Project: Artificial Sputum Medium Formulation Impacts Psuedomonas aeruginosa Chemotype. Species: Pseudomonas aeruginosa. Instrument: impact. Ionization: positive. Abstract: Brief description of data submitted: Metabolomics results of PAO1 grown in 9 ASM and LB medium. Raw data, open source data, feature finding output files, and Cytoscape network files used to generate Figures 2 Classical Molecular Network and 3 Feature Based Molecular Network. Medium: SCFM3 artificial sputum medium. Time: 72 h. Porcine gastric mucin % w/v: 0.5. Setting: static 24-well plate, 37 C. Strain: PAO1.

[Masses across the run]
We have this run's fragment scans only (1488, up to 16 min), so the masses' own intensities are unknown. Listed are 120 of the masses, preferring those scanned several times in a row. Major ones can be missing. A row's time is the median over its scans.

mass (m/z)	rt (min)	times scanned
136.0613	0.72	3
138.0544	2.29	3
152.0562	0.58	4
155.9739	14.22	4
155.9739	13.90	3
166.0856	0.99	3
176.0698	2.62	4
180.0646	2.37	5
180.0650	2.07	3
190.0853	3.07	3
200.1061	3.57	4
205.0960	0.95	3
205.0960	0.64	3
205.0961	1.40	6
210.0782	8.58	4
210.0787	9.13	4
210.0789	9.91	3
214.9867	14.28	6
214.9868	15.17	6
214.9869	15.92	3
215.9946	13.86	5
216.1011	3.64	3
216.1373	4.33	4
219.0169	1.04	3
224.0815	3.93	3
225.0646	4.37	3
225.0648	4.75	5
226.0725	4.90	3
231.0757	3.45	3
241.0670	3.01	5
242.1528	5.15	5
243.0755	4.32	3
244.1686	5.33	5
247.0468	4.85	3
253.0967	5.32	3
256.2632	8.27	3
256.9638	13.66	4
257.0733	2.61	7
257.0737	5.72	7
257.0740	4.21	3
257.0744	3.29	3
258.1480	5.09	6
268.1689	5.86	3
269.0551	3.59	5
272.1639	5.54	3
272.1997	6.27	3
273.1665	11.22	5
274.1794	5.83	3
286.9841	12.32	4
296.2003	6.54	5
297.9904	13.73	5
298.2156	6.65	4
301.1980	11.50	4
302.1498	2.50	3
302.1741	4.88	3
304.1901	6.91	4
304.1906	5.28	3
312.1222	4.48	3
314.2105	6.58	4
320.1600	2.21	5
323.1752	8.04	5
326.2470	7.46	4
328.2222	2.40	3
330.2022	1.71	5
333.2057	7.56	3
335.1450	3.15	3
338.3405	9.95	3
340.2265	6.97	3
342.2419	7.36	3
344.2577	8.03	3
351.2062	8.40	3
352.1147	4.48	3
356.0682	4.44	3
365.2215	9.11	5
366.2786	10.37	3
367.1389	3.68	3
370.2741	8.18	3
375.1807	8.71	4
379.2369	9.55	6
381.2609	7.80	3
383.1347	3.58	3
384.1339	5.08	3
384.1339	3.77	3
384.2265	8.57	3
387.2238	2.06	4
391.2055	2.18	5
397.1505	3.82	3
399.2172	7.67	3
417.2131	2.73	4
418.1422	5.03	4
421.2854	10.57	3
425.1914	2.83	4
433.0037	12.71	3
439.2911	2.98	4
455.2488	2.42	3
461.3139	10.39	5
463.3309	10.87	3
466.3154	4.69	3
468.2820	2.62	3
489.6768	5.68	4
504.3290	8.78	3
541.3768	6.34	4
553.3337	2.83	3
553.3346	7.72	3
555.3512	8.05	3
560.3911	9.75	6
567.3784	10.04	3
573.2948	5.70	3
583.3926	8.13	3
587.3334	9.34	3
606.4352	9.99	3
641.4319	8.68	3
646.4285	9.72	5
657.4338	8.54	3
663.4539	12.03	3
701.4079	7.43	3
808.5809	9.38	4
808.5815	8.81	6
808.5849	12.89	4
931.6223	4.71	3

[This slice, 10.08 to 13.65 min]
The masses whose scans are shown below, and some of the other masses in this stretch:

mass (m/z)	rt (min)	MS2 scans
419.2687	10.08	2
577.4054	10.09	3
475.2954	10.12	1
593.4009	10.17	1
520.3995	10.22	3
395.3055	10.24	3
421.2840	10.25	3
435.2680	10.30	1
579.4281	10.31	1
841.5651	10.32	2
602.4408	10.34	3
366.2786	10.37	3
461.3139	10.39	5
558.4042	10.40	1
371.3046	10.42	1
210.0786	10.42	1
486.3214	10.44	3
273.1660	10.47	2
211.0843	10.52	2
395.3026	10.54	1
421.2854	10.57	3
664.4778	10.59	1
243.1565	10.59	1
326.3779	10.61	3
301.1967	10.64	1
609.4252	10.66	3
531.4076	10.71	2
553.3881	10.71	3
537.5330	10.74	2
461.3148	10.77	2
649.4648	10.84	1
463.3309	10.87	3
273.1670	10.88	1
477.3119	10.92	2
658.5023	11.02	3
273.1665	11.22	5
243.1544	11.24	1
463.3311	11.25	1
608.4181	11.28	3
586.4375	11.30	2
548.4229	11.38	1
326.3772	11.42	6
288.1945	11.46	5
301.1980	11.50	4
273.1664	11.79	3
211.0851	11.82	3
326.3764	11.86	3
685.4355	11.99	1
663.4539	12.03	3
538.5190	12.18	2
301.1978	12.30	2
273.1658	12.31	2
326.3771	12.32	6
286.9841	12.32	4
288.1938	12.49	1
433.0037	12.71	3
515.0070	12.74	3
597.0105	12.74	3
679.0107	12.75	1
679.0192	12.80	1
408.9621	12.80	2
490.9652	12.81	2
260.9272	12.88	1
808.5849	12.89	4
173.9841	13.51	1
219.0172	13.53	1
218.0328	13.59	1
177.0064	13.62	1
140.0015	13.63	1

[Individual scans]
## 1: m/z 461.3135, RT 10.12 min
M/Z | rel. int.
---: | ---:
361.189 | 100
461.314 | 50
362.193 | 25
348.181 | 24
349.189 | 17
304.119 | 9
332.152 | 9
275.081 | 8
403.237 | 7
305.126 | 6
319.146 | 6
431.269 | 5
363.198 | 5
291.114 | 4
C30H41N2O2+; most likely C30H40N2O2 as [M+H]+. No structure assigned. Confidence 0.80.
Annotated peaks: 461.314 C30H41N2O2+ (precursor); 431.269 C28H35N2O2+ loss of C2H6; 403.237 C26H31N2O2+ loss of C4H10; 361.189 C23H25N2O2+; 349.189 C22H25N2O2+; 348.181 C22H24N2O2+•; 305.126 C19H17N2O2+; 291.114 C18H15N2O2+

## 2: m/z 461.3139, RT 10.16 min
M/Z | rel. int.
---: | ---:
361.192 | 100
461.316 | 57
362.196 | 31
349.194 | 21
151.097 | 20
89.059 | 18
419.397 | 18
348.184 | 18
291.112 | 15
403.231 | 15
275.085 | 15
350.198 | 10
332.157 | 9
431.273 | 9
C30H41N2O2+; most likely C30H40N2O2 as [M+H]+. No structure assigned. This scan alone may not settle the call. Confidence 0.77.
Annotated peaks: 461.316 C30H41N2O2+ (precursor); 361.192 C23H25N2O2+; 348.184 C22H24N2O2+•; 291.112 C18H15N2O2+

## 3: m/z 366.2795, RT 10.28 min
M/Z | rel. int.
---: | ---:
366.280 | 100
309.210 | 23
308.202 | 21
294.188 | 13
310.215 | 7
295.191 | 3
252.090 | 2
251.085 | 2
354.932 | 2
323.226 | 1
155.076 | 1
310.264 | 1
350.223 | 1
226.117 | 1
Ion formula probably C25H36NO+. This scan alone may not settle the call. Confidence 0.71.
Annotated peaks: 366.280 C25H36NO+ (precursor); 309.210 C21H27NO+•; 308.202 C21H26NO+ loss of C4H10

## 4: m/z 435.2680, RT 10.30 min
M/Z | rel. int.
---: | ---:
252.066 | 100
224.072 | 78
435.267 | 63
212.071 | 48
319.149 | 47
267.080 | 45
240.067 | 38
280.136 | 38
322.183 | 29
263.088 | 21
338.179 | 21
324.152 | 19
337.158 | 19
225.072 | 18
Unassigned.

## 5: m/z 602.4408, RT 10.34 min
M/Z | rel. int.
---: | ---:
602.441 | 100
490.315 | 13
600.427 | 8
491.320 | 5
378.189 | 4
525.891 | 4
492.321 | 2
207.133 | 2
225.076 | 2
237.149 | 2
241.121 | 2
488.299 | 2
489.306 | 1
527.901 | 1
Ion formula probably C34H61NNaO6+. This scan alone may not settle the call. Confidence 0.68.
Annotated peaks: 602.441 C34H61NNaO6+ (precursor); 490.315 C26H45NNaO6+; 489.306 C26H44NNaO6+•; 488.299 C26H43NNaO6+; 378.189 C18H29NNaO6+; 237.149 C14H21O3+; 225.076 C11H13O5+

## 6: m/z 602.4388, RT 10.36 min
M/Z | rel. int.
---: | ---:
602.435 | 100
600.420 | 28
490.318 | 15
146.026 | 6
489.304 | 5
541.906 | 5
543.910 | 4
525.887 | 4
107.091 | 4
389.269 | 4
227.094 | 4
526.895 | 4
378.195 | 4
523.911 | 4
Ion formula probably C34H61NNaO6+. This scan alone may not settle the call.

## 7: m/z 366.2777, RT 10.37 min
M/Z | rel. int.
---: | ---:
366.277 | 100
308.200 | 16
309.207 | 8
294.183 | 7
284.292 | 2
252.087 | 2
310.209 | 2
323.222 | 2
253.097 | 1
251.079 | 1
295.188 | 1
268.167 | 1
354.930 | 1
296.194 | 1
Ion formula probably C25H36NO+. This scan alone may not settle the call. Confidence 0.71.
Annotated peaks: 366.277 C25H36NO+ (precursor); 323.222 C22H29NO+•; 309.207 C21H27NO+•; 308.200 C21H26NO+ loss of C4H10; 294.183 C20H24NO+ loss of C5H12; 268.167 C18H22NO+ loss of C7H14

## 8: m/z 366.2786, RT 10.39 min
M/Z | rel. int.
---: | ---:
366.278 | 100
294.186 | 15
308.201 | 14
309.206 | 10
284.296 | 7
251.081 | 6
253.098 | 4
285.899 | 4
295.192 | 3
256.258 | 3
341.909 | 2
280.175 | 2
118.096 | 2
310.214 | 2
Ion formula probably C25H36NO+. This scan alone may not settle the call. Confidence 0.71.
Annotated peaks: 366.278 C25H36NO+ (precursor); 310.214 C21H28NO+ loss of C4H8; 309.206 C21H27NO+•; 308.201 C21H26NO+ loss of C4H10; 294.186 C20H24NO+ loss of C5H12

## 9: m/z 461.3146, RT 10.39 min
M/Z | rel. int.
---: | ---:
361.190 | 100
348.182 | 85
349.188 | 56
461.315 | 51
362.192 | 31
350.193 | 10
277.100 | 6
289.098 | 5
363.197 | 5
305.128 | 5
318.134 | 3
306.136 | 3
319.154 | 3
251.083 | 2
C30H41N2O2+; most likely C30H40N2O2 as [M+H]+. No structure assigned. Confidence 0.83.
Annotated peaks: 461.315 C30H41N2O2+ (precursor); 361.190 C23H25N2O2+; 349.188 C22H25N2O2+; 348.182 C22H24N2O2+•; 305.128 C19H17N2O2+

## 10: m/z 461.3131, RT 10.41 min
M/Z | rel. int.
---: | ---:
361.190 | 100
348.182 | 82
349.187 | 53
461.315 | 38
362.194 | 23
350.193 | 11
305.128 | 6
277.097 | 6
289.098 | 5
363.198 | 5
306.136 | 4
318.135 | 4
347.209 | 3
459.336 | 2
C30H41N2O2+; most likely C30H40N2O2 as [M+H]+. No structure assigned. Confidence 0.83.
Annotated peaks: 461.315 C30H41N2O2+ (precursor); 361.190 C23H25N2O2+; 348.182 C22H24N2O2+•; 305.128 C19H17N2O2+; 277.097 C17H13N2O2+

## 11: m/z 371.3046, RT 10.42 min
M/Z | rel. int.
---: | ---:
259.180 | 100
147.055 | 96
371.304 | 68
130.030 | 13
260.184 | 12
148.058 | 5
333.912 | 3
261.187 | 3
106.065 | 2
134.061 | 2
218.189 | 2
Ranked ion formulas (unconfirmed): C24H39N2O+, score 0.72. Top candidate: [M+H]+ of C24H38N2O. If C24H39N2O+: fragment formulas: 259.180 C16H23N2O+, 147.055 C8H7N2O+.

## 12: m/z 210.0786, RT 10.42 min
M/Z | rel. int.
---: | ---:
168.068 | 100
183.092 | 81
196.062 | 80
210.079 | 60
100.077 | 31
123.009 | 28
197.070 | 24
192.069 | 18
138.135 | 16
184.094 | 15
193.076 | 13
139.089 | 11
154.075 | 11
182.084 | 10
The ion is C7H16NO4S+. This scan alone may not settle the call.

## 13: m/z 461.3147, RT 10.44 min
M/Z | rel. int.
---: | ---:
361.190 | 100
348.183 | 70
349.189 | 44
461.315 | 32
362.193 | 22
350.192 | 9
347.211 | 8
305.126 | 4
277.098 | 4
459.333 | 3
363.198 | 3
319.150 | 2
C30H41N2O2+; most likely C30H40N2O2 as [M+H]+. No structure assigned. Confidence 0.83.
Annotated peaks: 461.315 C30H41N2O2+ (precursor); 361.190 C23H25N2O2+; 349.189 C22H25N2O2+; 348.183 C22H24N2O2+•; 347.211 C23H27N2O+

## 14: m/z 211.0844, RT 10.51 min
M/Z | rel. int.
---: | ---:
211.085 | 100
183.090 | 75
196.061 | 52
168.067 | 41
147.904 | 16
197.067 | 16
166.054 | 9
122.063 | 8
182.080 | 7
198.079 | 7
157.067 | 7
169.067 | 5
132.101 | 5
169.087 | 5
[M+H]+ of C13H10N2O, probably Pyocyanin, C[n+]1c2ccccc2nc2c([O-])cccc21. Confidence 0.87. Likely class: Diazanaphthalenes.
Candidates for C13H10N2O [M+H]+, with the chance of each: Pyocyanin, C[n+]1c2ccccc2nc2c([O-])cccc21: 0.87; something else: 0.13
Annotated peaks: 211.085 C13H11N2O+ (precursor); 196.061 C12H8N2O+•; 183.090 C12H11N2+ loss of CO; 168.067 C11H8N2+•

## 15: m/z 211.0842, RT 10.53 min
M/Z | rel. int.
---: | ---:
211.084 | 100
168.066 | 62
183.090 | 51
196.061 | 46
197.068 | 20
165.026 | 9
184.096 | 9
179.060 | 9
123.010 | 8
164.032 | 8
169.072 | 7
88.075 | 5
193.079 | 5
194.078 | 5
Ion formula probably C13H11N2O+. The call may need more than this one scan.

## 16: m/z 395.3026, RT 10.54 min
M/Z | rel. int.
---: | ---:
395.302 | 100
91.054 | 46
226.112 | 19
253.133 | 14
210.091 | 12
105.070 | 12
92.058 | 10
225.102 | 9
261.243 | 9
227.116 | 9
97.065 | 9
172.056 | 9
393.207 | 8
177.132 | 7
Fragments with one fitting formula: 105.070 C8H9+, 97.065 C6H9O+, 91.054 C7H7+. Commonly read as 91.054 (benzyl or tropylium), though other structures fit.

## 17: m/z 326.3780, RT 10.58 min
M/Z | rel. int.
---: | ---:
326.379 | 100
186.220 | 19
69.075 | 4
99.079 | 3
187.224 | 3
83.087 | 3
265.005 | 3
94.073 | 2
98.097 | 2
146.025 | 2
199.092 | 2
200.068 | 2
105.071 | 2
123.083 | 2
[M]+ of C22H48N; a weak lead is Didecyl-dimethylammonium, CCCCCCCCCC[N+](C)(C)CCCCCCCCCC or something close to it.

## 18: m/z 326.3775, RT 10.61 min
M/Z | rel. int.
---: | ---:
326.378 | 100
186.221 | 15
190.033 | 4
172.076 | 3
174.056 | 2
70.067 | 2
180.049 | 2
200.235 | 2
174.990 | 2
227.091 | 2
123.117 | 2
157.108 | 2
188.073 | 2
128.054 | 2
[M]+ of C22H48N; a weak lead is Didecyl-dimethylammonium, CCCCCCCCCC[N+](C)(C)CCCCCCCCCC or something close to it.

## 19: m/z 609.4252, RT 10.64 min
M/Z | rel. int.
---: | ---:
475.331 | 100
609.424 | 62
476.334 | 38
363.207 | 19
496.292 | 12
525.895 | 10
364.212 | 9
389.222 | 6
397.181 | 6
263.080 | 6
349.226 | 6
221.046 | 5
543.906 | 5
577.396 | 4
C37H57N2O5+; most likely C37H56N2O5 as [M+H]+. No structure assigned. Confidence 0.89. Likely class: Anthracenes.
Annotated peaks: 609.424 C37H57N2O5+ (precursor); 577.396 C36H53N2O4+ loss of CH4O; 496.292 C29H40N2O5+•; 363.207 C23H27N2O2+; 349.226 C23H29N2O+; 263.080 C16H11N2O2+; 221.046 C11H9O5+

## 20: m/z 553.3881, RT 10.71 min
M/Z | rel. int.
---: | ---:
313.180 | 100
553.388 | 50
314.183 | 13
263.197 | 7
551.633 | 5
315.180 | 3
C30H58NaO5S+; most likely C30H58O5S as [M+Na]+. No structure assigned. Confidence 0.71.
Candidates for C30H58O5S [M+Na]+, with the chance of each: Didodecyl 3,3'-sulphinylbispropionate, CCCCCCCCCCCCOC(=O)CC[S+]([O-])CCC(=O)OCCCCCCCCCCCC: 0.37; something else: 0.63
Annotated peaks: 553.388 C30H58NaO5S+ (precursor); 313.180 C15H30NaO3S+; 263.197 C15H28NaO2+

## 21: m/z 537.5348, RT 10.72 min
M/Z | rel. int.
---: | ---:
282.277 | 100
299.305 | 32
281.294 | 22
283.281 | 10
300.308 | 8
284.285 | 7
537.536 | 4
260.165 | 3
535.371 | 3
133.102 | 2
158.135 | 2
[M+H]+ of C34H68N2O2; a weak lead is N-[2-(hexadecanoylamino)ethyl]hexadecanamide, CCCCCCCCCCCCCCCC(=O)NCCNC(=O)CCCCCCCCCCCCCCC or something close to it. Confidence 0.67. Likely class: Fatty Acyls.
Annotated peaks: 537.536 C34H69N2O2+ (precursor); 299.305 C18H39N2O+; 282.277 C18H36NO+; 281.294 C18H37N2+

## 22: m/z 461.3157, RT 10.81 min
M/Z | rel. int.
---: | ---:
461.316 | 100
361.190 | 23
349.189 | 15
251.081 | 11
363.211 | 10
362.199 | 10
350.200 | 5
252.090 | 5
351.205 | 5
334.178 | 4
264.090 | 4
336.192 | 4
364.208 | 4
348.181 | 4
C30H41N2O2+; most likely C30H40N2O2 as [M+H]+. No structure assigned. This scan alone may not settle the call. Confidence 0.74.
Annotated peaks: 461.316 C30H41N2O2+ (precursor); 362.199 C23H26N2O2+•; 361.190 C23H25N2O2+; 351.205 C22H27N2O2+; 349.189 C22H25N2O2+; 348.181 C22H24N2O2+•; 336.192 C22H26NO2+; 334.178 C22H24NO2+; 264.090 C16H12N2O2+•; 252.090 C15H12N2O2+•; 251.081 C15H11N2O2+

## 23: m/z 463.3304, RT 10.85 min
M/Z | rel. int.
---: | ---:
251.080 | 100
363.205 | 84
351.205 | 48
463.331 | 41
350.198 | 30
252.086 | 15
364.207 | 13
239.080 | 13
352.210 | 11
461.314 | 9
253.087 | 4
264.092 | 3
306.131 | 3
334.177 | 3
C30H43N2O2+; most likely C30H42N2O2 as [M+H]+. No structure assigned. Confidence 0.91. Likely class: Anthracenes.
Candidates for C30H42N2O2 [M+H]+, with the chance of each: 1,4-bis(2-ethylhexylamino)anthracene-9,10-dione, CCCCC(CC)CNc1ccc(NCC(CC)CCCC)c2c1C(=O)c1ccccc1C2=O: 0.18; 1,4-bis(octylamino)anthracene-9,10-dione, CCCCCCCCNc1ccc(NCCCCCCCC)c2c1C(=O)c1ccccc1C2=O: 0.15; something else: 0.67
Annotated peaks: 463.331 C30H43N2O2+ (precursor); 363.205 C23H27N2O2+; 351.205 C22H27N2O2+; 350.198 C22H26N2O2+•; 251.080 C15H11N2O2+; 239.080 C14H11N2O2+

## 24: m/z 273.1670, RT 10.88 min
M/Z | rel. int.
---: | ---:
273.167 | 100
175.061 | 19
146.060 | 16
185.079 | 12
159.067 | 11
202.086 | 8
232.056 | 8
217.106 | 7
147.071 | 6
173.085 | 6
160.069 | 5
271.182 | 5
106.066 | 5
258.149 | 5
Losses from the precursor: C4H8 to 217.106.

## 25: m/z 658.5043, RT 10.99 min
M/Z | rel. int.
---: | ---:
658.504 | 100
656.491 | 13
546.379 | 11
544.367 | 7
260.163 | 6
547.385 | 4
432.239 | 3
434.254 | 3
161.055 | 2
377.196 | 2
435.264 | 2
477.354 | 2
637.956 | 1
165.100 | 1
Ranked ion formulas (unconfirmed): C37H72NO6S+, score 0.18.

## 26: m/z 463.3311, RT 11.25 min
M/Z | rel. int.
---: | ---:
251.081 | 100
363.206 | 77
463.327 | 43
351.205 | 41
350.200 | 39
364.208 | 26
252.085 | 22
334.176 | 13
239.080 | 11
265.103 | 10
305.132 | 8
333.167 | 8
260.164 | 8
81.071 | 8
C30H43N2O2+; most likely C30H42N2O2 as [M+H]+. No structure assigned. Confidence 0.87. Likely class: Anthracenes.
Candidates for C30H42N2O2 [M+H]+, with the chance of each: 1,4-bis(2-ethylhexylamino)anthracene-9,10-dione, CCCCC(CC)CNc1ccc(NCC(CC)CCCC)c2c1C(=O)c1ccccc1C2=O: 0.18; 1,4-bis(octylamino)anthracene-9,10-dione, CCCCCCCCNc1ccc(NCCCCCCCC)c2c1C(=O)c1ccccc1C2=O: 0.15; something else: 0.67
Annotated peaks: 463.327 C30H43N2O2+ (precursor); 363.206 C23H27N2O2+; 351.205 C22H27N2O2+; 350.200 C22H26N2O2+•; 260.164 C16H22NO2+; 251.081 C15H11N2O2+; 239.080 C14H11N2O2+

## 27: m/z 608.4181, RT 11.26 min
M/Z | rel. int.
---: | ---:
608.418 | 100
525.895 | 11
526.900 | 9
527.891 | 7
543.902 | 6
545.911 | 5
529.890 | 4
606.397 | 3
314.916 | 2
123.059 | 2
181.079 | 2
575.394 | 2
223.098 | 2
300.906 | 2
Ion formula probably C36H60NNaO3P+. Another ion of the same compound would help confirm this.

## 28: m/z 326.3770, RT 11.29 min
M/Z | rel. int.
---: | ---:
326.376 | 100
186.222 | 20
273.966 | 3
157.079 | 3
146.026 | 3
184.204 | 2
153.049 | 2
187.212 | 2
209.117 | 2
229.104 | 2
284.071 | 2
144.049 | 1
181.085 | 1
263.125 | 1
[M]+ of C22H48N; probably Didecyl-dimethylammonium, CCCCCCCCCC[N+](C)(C)CCCCCCCCCC or a near isomer. Confidence 0.83. Likely class: Organonitrogen compounds.
Candidates for C22H48N [M]+, with the chance of each: Didecyl-dimethylammonium, CCCCCCCCCC[N+](C)(C)CCCCCCCCCC: 0.33; something else: 0.67
Annotated peaks: 326.376 C22H48N+ (precursor); 186.222 C12H28N+

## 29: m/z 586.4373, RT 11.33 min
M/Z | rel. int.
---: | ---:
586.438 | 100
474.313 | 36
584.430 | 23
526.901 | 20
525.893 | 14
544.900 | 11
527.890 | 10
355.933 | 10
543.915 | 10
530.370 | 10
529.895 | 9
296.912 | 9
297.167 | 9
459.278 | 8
Ion formula probably C36H61NO3P+. This scan alone may not settle the call.

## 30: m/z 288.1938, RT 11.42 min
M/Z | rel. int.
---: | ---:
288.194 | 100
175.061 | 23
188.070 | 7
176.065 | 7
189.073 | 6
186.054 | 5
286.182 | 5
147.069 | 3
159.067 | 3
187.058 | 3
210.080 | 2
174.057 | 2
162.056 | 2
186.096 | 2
The ion is C18H26NO2+. This scan alone may not settle the call.

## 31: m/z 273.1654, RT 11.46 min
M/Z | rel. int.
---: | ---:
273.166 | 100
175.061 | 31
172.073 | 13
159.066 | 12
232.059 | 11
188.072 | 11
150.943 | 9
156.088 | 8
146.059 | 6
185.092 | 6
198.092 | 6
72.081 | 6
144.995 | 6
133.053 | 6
Fragments with one fitting formula: 72.081 C4H10N+.

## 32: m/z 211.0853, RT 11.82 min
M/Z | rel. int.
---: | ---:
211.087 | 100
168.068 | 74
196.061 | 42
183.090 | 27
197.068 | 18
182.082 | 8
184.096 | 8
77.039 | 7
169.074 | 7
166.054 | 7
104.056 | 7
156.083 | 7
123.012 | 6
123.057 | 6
Ion formula probably C13H11N2O+. The call may need more than this one scan. Confidence 0.75.
Annotated peaks: 211.087 C13H11N2O+ (precursor); 196.061 C12H8N2O+•; 183.090 C12H11N2+ loss of CO; 182.082 C12H10N2+•; 168.068 C11H8N2+•; 77.039 C6H5+

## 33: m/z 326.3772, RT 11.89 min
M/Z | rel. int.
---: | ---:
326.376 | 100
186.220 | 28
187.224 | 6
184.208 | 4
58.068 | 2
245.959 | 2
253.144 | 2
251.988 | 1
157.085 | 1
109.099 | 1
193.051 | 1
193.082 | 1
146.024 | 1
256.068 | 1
The ion is C22H48N+.

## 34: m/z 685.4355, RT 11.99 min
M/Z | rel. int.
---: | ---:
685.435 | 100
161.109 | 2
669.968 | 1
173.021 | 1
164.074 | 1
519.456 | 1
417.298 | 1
The ion is C42H63NaO4P+. Another ion of the same compound would help confirm this.

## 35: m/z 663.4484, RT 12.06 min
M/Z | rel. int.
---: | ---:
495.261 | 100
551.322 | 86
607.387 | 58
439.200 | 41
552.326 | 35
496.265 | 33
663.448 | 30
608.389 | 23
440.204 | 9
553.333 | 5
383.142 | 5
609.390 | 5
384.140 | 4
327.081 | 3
[M+H]+ of C42H63O4P, probably Tris(2,4-di-tert-butylphenyl)phosphate, CC(C)(C)c1ccc(OP(=O)(Oc2ccc(C(C)(C)C)cc2C(C)(C)C)Oc2ccc(C(C)(C)C)cc2C(C)(C)C)c(C(C)(C)C)c1. Confidence 0.84. Likely class: Organic phosphoric acids and derivatives.
Candidates for C42H63O4P [M+H]+, with the chance of each: Tris(2,4-di-tert-butylphenyl)phosphate, CC(C)(C)c1ccc(OP(=O)(Oc2ccc(C(C)(C)C)cc2C(C)(C)C)Oc2ccc(C(C)(C)C)cc2C(C)(C)C)c(C(C)(C)C)c1: 0.84; something else: 0.16
Annotated peaks: 663.448 C42H64O4P+ (precursor); 607.387 C38H56O4P+ loss of C4H8; 495.261 C30H40O4P+; 439.200 C26H32O4P+; 383.142 C22H24O4P+

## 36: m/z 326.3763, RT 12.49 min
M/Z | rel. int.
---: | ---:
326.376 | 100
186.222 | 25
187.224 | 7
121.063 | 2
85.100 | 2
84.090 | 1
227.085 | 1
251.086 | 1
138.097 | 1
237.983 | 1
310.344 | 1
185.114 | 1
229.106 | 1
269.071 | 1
[M]+ of C22H48N; a weak lead is Didecyl-dimethylammonium, CCCCCCCCCC[N+](C)(C)CCCCCCCCCC or something close to it. Confidence 0.55. Likely class: Organonitrogen compounds. This scan alone may not settle the call.
Candidates for C22H48N [M]+, with the chance of each: Didecyl-dimethylammonium, CCCCCCCCCC[N+](C)(C)CCCCCCCCCC: 0.27; something else: 0.73
Annotated peaks: 326.376 C22H48N+ (precursor); 310.344 C21H44N+ loss of CH4; 186.222 C12H28N+; 85.100 C6H13+

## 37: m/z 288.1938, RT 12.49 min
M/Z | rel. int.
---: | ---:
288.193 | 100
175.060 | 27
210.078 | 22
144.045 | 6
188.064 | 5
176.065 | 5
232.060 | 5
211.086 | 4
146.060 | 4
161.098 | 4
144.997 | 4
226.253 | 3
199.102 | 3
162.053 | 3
Ion formula probably C18H26NO2+.

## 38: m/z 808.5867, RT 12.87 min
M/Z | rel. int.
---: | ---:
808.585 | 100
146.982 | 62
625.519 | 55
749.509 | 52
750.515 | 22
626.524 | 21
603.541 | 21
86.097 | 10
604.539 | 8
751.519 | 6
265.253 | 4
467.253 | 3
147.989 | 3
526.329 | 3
C44H84NNaO8P+; most likely C44H84NO8P as [M+Na]+. No structure assigned. Confidence 0.70. Likely class: Glycerophospholipids.
Annotated peaks: 808.585 C44H84NNaO8P+ (precursor); 749.509 C41H75NaO8P+ loss of C3H9N; 467.253 C23H41NaO6P+; 265.253 C18H33O+; 146.982 C2H5NaO4P+; 86.097 C5H12N+

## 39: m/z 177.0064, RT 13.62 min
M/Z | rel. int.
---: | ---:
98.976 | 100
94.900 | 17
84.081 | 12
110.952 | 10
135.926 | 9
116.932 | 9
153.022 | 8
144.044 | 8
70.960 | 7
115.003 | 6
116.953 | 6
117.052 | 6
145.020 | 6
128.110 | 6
Likely inorganic or metal-containing ion. This scan alone may not settle the call. Confidence 0.74.

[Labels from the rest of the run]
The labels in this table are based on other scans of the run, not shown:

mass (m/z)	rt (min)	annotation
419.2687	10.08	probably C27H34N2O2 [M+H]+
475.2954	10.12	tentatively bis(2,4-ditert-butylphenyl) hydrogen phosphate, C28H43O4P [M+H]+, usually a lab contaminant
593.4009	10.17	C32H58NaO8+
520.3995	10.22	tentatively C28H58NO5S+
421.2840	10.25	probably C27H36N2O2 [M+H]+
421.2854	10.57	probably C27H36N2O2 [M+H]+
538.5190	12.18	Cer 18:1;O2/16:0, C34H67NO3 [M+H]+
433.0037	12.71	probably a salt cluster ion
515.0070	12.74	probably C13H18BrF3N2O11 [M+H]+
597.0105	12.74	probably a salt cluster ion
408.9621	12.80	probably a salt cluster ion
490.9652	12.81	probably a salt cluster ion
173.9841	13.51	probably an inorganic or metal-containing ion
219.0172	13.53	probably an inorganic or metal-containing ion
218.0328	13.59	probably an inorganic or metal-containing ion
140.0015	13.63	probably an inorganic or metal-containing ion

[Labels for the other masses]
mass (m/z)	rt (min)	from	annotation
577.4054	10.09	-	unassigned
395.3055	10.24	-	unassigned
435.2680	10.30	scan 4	unassigned
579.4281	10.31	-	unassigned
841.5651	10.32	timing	probably [2M+H]+ of the molecule that gives 421.2840 (C27H36N2O2)
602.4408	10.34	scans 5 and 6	tentatively C34H61NNaO6+
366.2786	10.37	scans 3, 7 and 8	tentatively C25H36NO+
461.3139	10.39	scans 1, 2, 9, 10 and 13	probably C30H40N2O2 [M+H]+
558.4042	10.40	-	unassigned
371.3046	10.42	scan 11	unassigned
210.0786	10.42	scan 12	probably C7H16NO4S+
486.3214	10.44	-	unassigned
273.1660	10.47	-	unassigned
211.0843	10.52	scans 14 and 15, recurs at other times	likely Pyocyanin, C13H10N2O [M+H]+ (perhaps background, or a peak's tail)
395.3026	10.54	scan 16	unassigned
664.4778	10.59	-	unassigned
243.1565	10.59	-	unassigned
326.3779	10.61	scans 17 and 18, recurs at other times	tentatively Didecyl-dimethylammonium or an isomer, C22H48N [M]+, usually a lab contaminant (perhaps background, or a peak's tail)
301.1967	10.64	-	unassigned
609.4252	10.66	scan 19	probably C37H56N2O5 [M+H]+
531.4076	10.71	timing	probably [M+H]+ of the molecule that gives 553.3881 (C30H58O5S)
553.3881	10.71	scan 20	probably C30H58O5S [M+Na]+
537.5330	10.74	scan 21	tentatively N-[2-(hexadecanoylamino)ethyl]hexadecanamide or an isomer, C34H68N2O2 [M+H]+, usually a lab contaminant
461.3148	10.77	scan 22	probably C30H40N2O2 [M+H]+
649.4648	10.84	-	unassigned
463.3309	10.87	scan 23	probably C30H42N2O2 [M+H]+
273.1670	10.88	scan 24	unassigned
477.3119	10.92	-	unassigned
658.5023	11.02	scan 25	unassigned
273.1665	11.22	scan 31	unassigned
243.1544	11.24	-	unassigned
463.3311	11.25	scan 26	probably C30H42N2O2 [M+H]+
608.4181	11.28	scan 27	tentatively C36H60NNaO3P+
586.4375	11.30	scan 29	tentatively C36H61NO3P+
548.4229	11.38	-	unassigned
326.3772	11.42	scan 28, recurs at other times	likely Didecyl-dimethylammonium or an isomer, C22H48N [M]+, usually a lab contaminant (perhaps background, or a peak's tail)
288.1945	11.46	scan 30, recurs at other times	probably C18H26NO2+ (perhaps background, or a peak's tail)
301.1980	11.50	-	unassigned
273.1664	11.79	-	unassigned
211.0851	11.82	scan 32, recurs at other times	tentatively C13H11N2O+ (perhaps background, or a peak's tail)
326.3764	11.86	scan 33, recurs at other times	probably C22H48N+ (perhaps background, or a peak's tail)
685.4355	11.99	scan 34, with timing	probably [M+Na]+ of the molecule that gives 663.4539 (likely Tris(2,4-di-tert-butylphenyl)phosphate), usually a lab contaminant
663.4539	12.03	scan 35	likely Tris(2,4-di-tert-butylphenyl)phosphate, C42H63O4P [M+H]+, usually a lab contaminant
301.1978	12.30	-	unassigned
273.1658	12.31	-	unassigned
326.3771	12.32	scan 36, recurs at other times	tentatively Didecyl-dimethylammonium or an isomer, C22H48N [M]+, usually a lab contaminant (perhaps background, or a peak's tail)
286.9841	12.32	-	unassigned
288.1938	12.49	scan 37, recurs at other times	tentatively C18H26NO2+ (perhaps background, or a peak's tail)
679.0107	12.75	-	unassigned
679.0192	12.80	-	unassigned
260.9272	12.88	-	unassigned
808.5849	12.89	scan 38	probably C44H84NO8P [M+Na]+
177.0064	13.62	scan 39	probably an inorganic or metal-containing ion

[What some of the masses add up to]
- At 10.25 min, 2 masses probably come from one molecule, C27H36N2O2: 421.2840 [M+H]+ and 841.5651 [2M+H]+.
- At 10.71 min, 2 masses probably come from one molecule, C30H58O5S: 553.3881 [M+Na]+ and 531.4076 [M+H]+.
- At 12.03 min, 2 masses probably come from one molecule, likely Tris(2,4-di-tert-butylphenyl)phosphate (C42H63O4P), usually a lab contaminant: 663.4539 [M+H]+ and 685.4355 [M+Na]+.